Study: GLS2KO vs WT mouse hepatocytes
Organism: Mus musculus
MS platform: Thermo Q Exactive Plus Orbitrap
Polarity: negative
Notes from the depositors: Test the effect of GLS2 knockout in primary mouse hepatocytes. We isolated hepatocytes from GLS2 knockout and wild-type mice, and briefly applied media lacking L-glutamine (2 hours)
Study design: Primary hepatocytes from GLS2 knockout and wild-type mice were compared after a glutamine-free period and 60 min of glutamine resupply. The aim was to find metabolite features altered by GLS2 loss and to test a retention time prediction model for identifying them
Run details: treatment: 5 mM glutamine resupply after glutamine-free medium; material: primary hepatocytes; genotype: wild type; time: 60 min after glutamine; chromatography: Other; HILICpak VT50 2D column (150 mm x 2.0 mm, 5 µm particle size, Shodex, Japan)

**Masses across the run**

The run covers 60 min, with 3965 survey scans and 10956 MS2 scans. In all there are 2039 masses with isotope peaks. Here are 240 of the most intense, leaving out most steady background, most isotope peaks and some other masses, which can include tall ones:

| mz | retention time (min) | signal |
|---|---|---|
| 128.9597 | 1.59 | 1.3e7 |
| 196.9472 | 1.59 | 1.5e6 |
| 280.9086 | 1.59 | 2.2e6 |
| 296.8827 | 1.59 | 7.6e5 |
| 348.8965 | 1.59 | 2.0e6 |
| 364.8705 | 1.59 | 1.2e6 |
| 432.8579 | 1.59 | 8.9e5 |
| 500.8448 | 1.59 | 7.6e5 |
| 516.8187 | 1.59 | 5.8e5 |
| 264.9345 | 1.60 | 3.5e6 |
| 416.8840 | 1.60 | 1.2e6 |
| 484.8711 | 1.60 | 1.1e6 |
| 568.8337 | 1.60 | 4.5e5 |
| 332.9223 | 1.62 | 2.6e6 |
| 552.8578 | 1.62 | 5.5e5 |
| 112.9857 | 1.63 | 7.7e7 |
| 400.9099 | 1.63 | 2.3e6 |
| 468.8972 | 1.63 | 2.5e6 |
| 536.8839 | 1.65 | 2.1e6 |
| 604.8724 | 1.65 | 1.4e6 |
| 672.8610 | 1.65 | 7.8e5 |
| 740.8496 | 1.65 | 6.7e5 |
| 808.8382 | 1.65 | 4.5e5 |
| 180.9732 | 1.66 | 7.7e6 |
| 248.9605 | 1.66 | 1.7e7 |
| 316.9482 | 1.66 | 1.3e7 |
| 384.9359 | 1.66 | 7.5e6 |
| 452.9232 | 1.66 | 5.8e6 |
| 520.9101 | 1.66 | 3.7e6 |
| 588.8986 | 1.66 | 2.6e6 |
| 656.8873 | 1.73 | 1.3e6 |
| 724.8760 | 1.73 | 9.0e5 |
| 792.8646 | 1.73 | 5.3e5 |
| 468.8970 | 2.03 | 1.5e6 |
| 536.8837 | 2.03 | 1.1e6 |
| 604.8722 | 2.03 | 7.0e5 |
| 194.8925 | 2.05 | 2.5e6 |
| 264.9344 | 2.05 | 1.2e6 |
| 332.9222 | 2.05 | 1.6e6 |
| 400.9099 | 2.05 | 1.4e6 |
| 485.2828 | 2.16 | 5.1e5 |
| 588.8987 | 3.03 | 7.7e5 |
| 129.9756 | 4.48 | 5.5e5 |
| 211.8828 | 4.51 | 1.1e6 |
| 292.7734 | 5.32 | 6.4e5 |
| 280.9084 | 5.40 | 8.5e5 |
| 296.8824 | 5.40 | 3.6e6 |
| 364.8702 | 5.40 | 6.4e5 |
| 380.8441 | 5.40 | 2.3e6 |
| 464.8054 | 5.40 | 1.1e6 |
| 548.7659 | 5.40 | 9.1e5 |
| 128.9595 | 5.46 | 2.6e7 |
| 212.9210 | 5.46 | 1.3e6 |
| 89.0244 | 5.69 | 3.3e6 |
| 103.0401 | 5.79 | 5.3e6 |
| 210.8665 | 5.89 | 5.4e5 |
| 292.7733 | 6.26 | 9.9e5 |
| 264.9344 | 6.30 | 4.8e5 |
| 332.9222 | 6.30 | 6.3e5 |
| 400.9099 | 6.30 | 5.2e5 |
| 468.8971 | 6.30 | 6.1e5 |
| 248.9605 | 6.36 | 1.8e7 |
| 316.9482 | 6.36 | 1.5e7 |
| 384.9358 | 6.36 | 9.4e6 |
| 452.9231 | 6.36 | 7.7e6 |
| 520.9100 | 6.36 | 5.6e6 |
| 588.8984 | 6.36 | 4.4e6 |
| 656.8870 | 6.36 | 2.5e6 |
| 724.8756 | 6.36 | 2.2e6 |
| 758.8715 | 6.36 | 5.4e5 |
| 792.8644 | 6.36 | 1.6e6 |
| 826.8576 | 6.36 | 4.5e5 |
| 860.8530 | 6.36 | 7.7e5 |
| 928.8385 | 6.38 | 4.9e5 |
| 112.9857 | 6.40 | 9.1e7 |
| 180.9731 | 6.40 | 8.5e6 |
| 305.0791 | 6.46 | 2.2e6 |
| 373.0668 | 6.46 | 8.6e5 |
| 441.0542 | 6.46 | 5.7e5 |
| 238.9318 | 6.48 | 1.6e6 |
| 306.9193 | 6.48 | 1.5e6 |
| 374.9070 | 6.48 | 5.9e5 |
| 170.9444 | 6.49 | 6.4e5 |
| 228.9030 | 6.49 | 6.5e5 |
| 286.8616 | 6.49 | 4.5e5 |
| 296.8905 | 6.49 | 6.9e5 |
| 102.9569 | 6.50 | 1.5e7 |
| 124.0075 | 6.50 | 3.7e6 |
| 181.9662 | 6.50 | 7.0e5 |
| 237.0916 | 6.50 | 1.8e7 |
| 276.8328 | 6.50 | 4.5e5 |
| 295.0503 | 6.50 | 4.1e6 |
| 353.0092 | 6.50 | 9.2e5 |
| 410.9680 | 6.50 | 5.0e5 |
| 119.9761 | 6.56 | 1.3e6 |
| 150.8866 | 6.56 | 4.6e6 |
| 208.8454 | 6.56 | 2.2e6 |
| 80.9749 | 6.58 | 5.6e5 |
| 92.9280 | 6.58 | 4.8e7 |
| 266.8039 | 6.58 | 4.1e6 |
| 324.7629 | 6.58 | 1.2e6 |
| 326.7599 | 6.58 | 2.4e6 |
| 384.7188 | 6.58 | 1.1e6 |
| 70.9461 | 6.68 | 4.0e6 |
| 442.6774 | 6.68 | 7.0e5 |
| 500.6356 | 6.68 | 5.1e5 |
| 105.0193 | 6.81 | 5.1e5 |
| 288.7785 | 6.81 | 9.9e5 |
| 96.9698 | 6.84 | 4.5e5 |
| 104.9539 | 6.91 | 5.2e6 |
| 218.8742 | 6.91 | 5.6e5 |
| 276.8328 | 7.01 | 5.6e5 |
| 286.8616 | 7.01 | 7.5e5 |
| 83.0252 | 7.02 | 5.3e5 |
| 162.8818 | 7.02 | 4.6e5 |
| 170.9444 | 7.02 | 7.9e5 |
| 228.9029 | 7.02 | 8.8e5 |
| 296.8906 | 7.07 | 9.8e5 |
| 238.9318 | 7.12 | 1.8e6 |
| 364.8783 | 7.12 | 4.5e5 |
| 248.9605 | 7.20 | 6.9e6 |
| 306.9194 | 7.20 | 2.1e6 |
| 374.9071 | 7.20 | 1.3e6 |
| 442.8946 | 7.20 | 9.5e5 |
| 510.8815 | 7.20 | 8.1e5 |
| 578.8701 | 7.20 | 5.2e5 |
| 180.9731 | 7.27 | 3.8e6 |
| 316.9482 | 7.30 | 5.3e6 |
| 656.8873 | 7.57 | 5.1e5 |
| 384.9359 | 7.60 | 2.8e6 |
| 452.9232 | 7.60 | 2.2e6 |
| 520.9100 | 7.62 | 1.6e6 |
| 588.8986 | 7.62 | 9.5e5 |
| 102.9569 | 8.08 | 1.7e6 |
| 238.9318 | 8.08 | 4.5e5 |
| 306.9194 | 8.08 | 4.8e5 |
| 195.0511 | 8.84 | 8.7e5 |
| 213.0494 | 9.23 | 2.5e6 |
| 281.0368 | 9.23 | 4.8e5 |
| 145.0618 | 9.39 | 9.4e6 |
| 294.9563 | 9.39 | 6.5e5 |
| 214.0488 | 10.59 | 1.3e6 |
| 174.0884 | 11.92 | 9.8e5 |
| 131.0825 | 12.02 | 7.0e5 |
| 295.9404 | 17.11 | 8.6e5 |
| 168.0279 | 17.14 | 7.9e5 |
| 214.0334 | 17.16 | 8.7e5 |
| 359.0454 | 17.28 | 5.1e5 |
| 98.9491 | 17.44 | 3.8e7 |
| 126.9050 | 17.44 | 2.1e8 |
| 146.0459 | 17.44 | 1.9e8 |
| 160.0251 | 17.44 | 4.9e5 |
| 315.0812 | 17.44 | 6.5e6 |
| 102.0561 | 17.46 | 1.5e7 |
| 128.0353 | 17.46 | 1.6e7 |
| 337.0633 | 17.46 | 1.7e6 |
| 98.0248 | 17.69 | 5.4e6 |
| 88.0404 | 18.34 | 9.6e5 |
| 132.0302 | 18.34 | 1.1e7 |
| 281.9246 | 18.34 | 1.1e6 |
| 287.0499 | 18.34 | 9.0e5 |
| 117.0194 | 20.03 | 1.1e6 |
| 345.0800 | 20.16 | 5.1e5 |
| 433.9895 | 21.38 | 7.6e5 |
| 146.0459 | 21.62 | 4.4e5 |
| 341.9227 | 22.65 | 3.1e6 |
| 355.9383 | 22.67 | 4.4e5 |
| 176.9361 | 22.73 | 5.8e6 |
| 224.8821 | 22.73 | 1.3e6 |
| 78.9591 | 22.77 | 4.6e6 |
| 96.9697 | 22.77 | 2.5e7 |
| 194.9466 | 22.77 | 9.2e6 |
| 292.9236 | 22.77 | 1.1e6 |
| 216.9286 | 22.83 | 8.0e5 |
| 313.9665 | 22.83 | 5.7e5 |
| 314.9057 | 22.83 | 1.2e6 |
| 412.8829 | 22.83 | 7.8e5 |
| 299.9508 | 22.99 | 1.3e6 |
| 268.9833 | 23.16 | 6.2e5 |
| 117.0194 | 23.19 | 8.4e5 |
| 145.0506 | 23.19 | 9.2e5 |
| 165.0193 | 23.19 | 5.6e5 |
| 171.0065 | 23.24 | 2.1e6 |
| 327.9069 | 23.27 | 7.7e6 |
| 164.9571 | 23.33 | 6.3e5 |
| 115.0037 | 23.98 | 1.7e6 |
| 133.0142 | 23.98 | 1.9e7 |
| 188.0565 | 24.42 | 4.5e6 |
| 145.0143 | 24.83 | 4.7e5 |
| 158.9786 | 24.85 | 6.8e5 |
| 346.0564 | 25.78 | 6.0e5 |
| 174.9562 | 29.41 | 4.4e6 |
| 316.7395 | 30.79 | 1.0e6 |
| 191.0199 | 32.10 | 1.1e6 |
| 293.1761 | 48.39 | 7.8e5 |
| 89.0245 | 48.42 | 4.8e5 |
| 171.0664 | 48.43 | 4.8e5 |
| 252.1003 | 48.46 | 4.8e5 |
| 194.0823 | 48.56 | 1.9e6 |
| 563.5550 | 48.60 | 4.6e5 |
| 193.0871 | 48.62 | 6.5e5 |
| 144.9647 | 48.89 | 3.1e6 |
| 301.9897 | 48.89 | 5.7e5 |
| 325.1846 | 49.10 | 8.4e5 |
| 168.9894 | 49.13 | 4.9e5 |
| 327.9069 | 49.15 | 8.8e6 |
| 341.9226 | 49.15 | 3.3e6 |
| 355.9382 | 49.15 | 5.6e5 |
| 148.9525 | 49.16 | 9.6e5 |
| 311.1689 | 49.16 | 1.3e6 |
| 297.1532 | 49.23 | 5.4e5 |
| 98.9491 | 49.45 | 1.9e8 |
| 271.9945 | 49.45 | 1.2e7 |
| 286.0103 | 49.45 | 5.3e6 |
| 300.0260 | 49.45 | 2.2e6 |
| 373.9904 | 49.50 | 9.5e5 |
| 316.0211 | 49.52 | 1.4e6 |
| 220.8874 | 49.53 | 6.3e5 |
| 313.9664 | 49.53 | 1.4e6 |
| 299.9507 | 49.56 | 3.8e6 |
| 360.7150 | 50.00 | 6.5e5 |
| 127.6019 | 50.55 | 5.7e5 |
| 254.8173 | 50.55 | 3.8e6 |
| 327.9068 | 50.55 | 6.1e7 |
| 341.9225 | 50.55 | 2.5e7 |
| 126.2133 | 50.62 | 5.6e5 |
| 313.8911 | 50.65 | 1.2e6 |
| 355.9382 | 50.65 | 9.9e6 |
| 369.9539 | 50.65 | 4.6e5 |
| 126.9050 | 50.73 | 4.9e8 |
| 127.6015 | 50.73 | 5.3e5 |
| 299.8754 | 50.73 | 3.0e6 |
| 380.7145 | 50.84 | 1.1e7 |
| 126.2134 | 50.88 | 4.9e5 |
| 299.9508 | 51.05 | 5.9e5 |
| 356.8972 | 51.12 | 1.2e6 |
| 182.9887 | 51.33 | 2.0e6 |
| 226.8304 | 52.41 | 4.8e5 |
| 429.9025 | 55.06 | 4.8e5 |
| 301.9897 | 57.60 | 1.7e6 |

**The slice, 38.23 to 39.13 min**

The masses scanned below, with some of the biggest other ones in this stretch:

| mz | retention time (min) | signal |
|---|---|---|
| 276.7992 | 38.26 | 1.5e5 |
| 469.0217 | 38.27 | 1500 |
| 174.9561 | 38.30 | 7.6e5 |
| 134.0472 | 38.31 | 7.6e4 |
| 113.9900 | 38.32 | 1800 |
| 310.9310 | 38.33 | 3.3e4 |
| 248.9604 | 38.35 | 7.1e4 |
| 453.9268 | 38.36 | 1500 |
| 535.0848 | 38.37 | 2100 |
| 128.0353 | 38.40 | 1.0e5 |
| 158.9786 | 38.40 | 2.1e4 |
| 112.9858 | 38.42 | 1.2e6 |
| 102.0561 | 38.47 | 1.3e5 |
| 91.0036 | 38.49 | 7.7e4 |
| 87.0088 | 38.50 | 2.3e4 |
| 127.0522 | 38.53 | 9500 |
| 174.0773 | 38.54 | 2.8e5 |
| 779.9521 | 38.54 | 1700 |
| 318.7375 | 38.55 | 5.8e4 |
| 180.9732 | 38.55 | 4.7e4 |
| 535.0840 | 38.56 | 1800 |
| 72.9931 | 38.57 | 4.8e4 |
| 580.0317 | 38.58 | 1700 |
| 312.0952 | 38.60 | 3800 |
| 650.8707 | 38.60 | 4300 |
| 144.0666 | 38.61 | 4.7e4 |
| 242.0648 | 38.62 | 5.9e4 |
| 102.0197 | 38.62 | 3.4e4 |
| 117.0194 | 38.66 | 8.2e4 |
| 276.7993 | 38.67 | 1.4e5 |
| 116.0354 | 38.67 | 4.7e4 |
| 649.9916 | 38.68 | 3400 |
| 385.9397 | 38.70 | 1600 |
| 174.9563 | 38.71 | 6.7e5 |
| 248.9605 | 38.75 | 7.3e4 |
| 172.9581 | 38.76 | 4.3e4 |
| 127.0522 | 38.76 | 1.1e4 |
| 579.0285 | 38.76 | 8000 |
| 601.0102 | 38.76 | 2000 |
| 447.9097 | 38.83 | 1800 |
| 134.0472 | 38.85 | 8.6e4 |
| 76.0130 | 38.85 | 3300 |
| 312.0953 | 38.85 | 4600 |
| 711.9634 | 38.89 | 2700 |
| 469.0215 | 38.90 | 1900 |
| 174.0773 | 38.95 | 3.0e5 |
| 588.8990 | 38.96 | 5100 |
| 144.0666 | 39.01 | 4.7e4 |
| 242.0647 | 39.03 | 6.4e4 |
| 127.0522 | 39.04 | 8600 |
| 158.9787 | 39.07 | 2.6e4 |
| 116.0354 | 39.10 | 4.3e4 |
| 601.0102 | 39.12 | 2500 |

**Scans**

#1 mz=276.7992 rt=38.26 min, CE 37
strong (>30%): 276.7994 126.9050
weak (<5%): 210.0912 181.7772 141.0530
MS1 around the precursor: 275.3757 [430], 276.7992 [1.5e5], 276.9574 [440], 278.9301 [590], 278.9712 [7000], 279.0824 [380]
Likely inorganic or metal-containing ion. Estimated probability 0.65.

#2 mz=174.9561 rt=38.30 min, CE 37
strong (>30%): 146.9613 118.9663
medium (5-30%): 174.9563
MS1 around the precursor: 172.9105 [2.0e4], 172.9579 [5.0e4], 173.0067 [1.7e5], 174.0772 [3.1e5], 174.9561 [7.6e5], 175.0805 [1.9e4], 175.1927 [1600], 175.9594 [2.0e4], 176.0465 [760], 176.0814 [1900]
Likely inorganic or metal-containing ion. Estimated probability 0.80.

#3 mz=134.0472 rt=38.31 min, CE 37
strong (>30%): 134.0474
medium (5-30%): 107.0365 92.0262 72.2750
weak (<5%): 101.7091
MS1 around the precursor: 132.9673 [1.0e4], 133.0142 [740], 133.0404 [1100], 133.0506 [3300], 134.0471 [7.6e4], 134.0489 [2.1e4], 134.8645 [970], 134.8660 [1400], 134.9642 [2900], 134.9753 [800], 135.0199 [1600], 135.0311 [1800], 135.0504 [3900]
[M-H]- of C5H5N5: Adenine, Nc1nc[nH]c2ncnc1-2. Estimated probability 0.95.
Ranked candidates for C5H5N5 [M-H]-: Adenine, Nc1nc[nH]c2ncnc1-2, p=0.95; none of these, p=0.05
Peak assignments: 92.0262 = C4H2N3- (CH2N2 lost); 107.0365 = C4H3N4- (HCN lost); 134.0474 = C5H4N5- precursor

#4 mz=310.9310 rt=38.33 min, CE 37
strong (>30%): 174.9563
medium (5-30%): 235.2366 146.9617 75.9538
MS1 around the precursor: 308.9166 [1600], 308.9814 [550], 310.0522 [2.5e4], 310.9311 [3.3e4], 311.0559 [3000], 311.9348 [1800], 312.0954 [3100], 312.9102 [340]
Likely inorganic or metal-containing ion. A better scan would help confirm this. Estimated probability 0.78.

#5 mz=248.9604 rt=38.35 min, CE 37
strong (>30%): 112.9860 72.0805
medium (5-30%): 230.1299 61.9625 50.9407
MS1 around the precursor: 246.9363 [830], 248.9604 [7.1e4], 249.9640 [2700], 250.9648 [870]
Likely inorganic or metal-containing ion. Estimated probability 0.65.

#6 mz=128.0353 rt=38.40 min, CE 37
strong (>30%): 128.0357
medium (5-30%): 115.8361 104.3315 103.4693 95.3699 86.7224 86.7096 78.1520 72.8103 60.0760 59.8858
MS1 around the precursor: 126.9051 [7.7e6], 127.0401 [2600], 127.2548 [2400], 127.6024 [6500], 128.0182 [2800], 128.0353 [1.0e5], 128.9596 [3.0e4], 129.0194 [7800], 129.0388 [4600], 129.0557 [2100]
Composition C5H6NO3-; not identified further. A better scan would help confirm this. Some main peaks are unassigned, so the spectrum may be mixed.

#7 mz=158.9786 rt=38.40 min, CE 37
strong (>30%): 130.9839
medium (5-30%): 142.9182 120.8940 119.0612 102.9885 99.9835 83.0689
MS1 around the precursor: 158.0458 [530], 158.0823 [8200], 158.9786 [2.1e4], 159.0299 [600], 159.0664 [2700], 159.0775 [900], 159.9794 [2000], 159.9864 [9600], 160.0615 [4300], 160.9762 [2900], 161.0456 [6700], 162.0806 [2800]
Likely inorganic or metal-containing ion. Estimated probability 0.65.

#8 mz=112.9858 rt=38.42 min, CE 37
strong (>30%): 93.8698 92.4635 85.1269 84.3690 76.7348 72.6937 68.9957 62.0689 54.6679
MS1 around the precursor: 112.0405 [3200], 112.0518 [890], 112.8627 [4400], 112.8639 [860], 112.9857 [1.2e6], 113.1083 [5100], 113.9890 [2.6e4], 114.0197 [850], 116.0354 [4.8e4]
C2F3O2-; most likely C2HF3O2 as [M-H]-. No structure assigned. Some main peaks are unassigned, so the spectrum may be mixed.

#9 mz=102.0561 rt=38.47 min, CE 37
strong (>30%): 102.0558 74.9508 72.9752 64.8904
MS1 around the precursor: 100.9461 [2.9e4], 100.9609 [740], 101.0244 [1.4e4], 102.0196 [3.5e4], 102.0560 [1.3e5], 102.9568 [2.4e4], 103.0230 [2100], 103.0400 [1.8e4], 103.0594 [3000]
Composition C4H8NO2-; not identified further. Some main peaks are unassigned, so the spectrum may be mixed.

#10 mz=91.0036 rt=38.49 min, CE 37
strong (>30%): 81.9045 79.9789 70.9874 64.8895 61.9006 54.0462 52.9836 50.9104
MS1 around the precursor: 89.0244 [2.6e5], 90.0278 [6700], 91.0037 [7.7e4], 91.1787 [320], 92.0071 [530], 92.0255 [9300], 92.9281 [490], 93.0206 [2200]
Likely inorganic or metal-containing ion. Estimated probability 0.65.

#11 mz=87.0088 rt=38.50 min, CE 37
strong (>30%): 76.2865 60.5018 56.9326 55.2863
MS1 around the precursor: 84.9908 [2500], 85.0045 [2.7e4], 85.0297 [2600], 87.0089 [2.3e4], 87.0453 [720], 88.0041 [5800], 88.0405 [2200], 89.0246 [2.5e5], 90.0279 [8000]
Composition C3H3O3-; not identified further. A better scan would help confirm this. Some main peaks are unassigned, so the spectrum may be mixed.

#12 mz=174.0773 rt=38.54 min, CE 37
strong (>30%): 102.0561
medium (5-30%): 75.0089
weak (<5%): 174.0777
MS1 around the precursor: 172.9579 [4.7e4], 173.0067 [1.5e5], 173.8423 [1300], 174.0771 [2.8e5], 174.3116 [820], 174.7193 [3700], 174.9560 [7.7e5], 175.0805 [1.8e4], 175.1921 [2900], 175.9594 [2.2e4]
C7H12NO4-; most likely C7H13NO4 as [M-H]-. No structure assigned. Estimated probability 0.98.
Peak assignments: 75.0089 = C2H3O3- (C5H9NO lost); 102.0561 = C4H8NO2- (C3H4O2 lost); 174.0777 = C7H12NO4- precursor

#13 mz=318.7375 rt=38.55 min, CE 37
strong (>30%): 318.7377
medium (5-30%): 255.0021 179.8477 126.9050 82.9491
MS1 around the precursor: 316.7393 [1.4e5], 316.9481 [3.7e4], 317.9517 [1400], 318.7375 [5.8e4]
Likely inorganic or metal-containing ion. Estimated probability 0.65.

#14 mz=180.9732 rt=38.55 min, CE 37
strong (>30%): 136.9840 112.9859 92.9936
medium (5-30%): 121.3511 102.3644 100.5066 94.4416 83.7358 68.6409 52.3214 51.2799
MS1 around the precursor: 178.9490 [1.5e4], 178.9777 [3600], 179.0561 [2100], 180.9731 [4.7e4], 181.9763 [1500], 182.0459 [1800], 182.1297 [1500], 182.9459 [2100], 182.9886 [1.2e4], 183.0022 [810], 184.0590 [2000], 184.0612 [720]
Likely inorganic or metal-containing ion. Estimated probability 0.80.

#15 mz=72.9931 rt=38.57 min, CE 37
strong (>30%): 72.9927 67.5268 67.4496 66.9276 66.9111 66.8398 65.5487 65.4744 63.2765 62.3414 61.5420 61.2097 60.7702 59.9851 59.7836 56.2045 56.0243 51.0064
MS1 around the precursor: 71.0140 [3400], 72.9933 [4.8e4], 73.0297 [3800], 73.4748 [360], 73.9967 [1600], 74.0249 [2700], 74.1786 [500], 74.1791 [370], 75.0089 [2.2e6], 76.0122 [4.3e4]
Composition C2HO3-; not identified further. Some main peaks are unassigned, so the spectrum may be mixed.

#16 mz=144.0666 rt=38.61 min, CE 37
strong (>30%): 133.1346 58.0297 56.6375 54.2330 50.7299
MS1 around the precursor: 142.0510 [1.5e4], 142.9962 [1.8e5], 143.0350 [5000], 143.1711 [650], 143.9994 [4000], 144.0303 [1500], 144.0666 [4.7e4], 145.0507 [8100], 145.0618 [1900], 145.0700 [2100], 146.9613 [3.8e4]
Composition C6H10NO3-; not identified further. A better scan would help confirm this. Some main peaks are unassigned, so the spectrum may be mixed.

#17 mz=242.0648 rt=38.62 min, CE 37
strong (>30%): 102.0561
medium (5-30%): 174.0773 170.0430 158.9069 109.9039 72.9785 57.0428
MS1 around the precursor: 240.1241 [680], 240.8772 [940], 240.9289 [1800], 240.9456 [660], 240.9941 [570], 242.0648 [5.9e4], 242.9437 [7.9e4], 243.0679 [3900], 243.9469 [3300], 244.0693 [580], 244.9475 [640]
C8H13NNaO6-; most likely C7H13NO4 as [M-H+HCOONa]-. No structure assigned. Another ion of the same compound would help confirm this. Estimated probability 0.92.
Peak assignments: 102.0561 = C4H8NO2-; 170.0430 = C5H9NNaO4- (C3H4O2 lost); 174.0773 = C7H12NO4- (CHNaO2 lost)

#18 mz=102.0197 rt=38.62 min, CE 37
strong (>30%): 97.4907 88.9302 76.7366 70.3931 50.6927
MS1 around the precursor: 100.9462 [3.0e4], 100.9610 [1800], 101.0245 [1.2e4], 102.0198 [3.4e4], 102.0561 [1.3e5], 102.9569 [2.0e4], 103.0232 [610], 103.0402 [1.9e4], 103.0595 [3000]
Tentative composition C3H4NO3-. A better scan would help confirm this. Some main peaks are unassigned, so the spectrum may be mixed. The spectrum may be mixed.

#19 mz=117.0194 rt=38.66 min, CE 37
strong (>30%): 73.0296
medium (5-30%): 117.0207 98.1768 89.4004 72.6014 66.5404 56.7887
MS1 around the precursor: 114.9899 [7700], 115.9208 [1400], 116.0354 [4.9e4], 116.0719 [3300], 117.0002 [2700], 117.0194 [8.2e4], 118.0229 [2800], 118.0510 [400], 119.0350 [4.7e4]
Composition C4H5O4-; not identified further. A better scan would help confirm this. Estimated probability 0.97.
Ranked candidates for C4H6O4 [M-H]-: 4-hydroxyoxetane-2-carboxylic acid, O=C(O)C1CC(O)O1, p=0.12; [3-[(2S)-oxiran-2-yl]dioxiran-3-yl]methanol, OCC1(C2CO2)OO1, p=0.04; Erythronolactone, O=C1OCC(O)C1O, p=0.04; 2-acetyloxyacetic acid, CC(=O)OCC(=O)O, p=0.03; none of these, p=0.77
Peak assignments: 73.0296 = C3H5O2- (CO2 lost); 117.0207 = C4H5O4- precursor

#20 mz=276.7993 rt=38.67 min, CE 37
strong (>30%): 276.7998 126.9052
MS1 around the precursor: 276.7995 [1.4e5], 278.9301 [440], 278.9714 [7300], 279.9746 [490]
Likely inorganic or metal-containing ion. Estimated probability 0.65.

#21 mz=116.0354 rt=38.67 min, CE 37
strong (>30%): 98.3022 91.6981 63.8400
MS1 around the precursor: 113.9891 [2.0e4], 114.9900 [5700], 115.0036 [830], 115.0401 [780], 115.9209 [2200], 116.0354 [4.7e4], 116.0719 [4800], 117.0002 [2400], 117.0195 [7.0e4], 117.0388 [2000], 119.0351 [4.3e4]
Composition C4H6NO3-; not identified further. A better scan would help confirm this. Some main peaks are unassigned, so the spectrum may be mixed.

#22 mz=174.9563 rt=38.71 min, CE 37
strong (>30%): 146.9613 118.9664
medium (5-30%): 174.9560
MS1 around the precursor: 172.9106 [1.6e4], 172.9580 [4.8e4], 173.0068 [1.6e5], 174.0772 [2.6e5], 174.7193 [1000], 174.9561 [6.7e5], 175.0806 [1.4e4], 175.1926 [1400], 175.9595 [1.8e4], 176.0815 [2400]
Likely inorganic or metal-containing ion. Estimated probability 0.80.

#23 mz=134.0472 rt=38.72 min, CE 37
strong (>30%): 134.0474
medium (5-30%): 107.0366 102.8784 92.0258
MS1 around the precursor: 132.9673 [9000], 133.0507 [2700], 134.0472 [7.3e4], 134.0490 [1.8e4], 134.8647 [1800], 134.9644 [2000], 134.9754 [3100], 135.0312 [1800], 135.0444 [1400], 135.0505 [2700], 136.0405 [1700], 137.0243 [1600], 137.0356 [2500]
[M-H]- of C5H5N5; best candidate, uncertain: Adenine, Nc1nc[nH]c2ncnc1-2. Estimated probability 0.50.
Ranked candidates for C5H5N5 [M-H]-: Adenine, Nc1nc[nH]c2ncnc1-2, p=0.50; 1H-Pyrazolo[3,4-d]pyrimidin-4-amine, Nc1ncnc2[nH]ncc12, p=0.14; none of these, p=0.36
Peak assignments: 92.0258 = C4H2N3- (CH2N2 lost); 107.0366 = C4H3N4- (HCN lost); 134.0474 = C5H4N5- precursor

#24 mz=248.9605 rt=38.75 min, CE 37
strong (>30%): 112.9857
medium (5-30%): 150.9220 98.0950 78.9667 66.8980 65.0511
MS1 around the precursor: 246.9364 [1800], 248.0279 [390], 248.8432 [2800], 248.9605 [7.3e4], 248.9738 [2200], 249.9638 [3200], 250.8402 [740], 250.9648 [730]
Likely inorganic or metal-containing ion. Estimated probability 0.65.

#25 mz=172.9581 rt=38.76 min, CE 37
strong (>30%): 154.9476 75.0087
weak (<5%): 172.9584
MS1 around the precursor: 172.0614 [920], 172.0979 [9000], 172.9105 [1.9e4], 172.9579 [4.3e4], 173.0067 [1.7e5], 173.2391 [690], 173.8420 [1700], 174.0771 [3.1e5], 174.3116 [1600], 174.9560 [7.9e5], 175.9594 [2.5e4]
Mass differences fit H2O to 154.9476. The spectrum may be mixed.

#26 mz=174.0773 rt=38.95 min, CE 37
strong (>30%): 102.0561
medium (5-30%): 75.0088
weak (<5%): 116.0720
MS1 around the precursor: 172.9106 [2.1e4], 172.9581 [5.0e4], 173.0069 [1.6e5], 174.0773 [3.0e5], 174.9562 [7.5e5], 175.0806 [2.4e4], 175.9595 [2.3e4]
C7H12NO4-; most likely C7H13NO4 as [M-H]-. No structure assigned. Estimated probability 0.98.
Peak assignments: 75.0088 = C2H3O3- (C5H9NO lost); 102.0561 = C4H8NO2- (C3H4O2 lost)

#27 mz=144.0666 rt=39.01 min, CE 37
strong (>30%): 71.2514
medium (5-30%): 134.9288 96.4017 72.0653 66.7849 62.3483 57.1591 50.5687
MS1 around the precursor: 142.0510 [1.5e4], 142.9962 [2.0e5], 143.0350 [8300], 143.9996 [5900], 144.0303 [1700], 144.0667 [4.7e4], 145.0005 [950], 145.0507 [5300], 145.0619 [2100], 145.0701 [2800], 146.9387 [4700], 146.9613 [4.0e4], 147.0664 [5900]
Composition C6H10NO3-; not identified further. A better scan would help confirm this. Some main peaks are unassigned, so the spectrum may be mixed.

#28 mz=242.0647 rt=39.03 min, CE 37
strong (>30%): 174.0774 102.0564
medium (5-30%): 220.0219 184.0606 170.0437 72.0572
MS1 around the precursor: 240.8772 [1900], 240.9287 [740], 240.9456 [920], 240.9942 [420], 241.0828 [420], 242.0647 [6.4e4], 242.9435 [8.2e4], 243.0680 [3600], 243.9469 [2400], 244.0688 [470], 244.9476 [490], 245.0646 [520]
C8H13NNaO6-; most likely C7H13NO4 as [M-H+HCOONa]-. No structure assigned. Another ion of the same compound would help confirm this. Estimated probability 0.92.
Peak assignments: 102.0564 = C4H8NO2-; 170.0437 = C5H9NNaO4- (C3H4O2 lost); 174.0774 = C7H12NO4- (CHNaO2 lost)

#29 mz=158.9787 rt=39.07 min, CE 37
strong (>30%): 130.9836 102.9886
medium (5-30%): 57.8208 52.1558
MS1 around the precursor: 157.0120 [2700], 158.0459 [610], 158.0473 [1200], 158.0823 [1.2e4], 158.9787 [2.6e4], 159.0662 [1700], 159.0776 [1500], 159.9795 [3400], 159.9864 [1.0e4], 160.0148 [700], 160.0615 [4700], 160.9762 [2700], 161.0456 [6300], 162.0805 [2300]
Reads as magnesium adduct ion (MgC3H3O6-). Estimated probability 0.86.

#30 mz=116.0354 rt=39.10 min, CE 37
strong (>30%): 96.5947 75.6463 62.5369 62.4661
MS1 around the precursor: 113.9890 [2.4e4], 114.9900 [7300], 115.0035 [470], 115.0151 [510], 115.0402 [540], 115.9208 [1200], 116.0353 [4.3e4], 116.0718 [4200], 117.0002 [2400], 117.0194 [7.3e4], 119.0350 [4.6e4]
Tentative composition C4H6NO3-. A better scan would help confirm this. Some main peaks are unassigned, so the spectrum may be mixed.

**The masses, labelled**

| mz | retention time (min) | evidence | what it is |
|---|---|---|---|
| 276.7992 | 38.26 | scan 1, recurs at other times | probably an inorganic or metal-containing ion (perhaps background, or a peak's tail) |
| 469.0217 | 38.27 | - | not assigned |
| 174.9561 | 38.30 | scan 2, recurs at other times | probably an inorganic or metal-containing ion (perhaps background, or a peak's tail) |
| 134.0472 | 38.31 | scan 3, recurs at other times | Adenine, C5H5N5 [M-H]- (perhaps background, or a peak's tail) |
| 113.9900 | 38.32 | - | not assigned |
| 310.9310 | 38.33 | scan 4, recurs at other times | probably an inorganic or metal-containing ion (perhaps background, or a peak's tail) |
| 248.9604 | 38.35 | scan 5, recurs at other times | probably an inorganic or metal-containing ion (perhaps background, or a peak's tail) |
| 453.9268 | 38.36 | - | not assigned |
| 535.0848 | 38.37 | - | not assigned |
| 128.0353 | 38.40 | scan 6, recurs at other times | probably C5H6NO3- (the spectrum may be mixed) (perhaps background, or a peak's tail) |
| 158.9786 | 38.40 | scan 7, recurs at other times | probably an inorganic or metal-containing ion (perhaps background, or a peak's tail) |
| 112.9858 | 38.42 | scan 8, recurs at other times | probably C2HF3O2 [M-H]- (the spectrum may be mixed) (perhaps background, or a peak's tail) |
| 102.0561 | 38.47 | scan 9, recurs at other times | probably C4H8NO2- (the spectrum may be mixed) (perhaps background, or a peak's tail) |
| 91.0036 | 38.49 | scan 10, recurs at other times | probably an inorganic or metal-containing ion (perhaps background, or a peak's tail) |
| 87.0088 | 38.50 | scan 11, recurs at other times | probably C3H3O3- (the spectrum may be mixed) (perhaps background, or a peak's tail) |
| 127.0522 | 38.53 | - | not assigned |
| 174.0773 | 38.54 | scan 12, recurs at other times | probably C7H13NO4 [M-H]- (perhaps background, or a peak's tail) |
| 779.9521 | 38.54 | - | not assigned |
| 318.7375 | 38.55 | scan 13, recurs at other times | probably an inorganic or metal-containing ion (perhaps background, or a peak's tail) |
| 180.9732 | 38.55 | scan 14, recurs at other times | probably an inorganic or metal-containing ion (perhaps background, or a peak's tail) |
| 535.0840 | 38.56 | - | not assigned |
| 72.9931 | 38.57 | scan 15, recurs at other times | probably C2HO3- (the spectrum may be mixed) (perhaps background, or a peak's tail) |
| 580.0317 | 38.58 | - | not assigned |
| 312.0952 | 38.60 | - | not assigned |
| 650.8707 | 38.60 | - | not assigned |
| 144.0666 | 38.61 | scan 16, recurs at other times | probably C6H10NO3- (the spectrum may be mixed) (perhaps background, or a peak's tail) |
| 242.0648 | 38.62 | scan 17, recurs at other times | probably C7H13NO4 [M-H+HCOONa]- (perhaps background, or a peak's tail) |
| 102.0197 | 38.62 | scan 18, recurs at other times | tentatively C3H4NO3- (the spectrum may be mixed) (perhaps background, or a peak's tail) |
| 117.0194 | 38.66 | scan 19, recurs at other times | probably C4H5O4- (perhaps background, or a peak's tail) |
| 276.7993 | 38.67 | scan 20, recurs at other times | probably an inorganic or metal-containing ion (perhaps background, or a peak's tail) |
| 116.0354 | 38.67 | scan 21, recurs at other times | probably C4H6NO3- (the spectrum may be mixed) (perhaps background, or a peak's tail) |
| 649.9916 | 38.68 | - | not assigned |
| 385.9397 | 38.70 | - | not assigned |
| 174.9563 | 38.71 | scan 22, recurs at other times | probably an inorganic or metal-containing ion (perhaps background, or a peak's tail) |
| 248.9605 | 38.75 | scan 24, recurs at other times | probably an inorganic or metal-containing ion (perhaps background, or a peak's tail) |
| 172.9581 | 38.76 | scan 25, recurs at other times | not assigned (perhaps background, or a peak's tail) |
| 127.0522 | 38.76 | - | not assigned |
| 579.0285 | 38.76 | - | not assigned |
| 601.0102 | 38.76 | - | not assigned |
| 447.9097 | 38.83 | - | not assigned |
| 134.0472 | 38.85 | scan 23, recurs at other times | tentatively Adenine, C5H5N5 [M-H]- (perhaps background, or a peak's tail) |
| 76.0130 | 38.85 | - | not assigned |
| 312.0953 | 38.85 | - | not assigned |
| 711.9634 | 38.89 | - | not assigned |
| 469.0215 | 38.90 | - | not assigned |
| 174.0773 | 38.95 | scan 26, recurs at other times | probably C7H13NO4 [M-H]- (perhaps background, or a peak's tail) |
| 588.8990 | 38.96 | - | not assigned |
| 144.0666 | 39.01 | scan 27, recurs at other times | probably C6H10NO3- (the spectrum may be mixed) (perhaps background, or a peak's tail) |
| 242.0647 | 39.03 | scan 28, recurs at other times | probably C7H13NO4 [M-H+HCOONa]- (perhaps background, or a peak's tail) |
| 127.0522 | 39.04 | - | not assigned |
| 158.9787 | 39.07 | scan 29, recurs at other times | probably a magnesium adduct ion (perhaps background, or a peak's tail) |
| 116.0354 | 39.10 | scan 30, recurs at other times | tentatively C4H6NO3- (the spectrum may be mixed) (perhaps background, or a peak's tail) |
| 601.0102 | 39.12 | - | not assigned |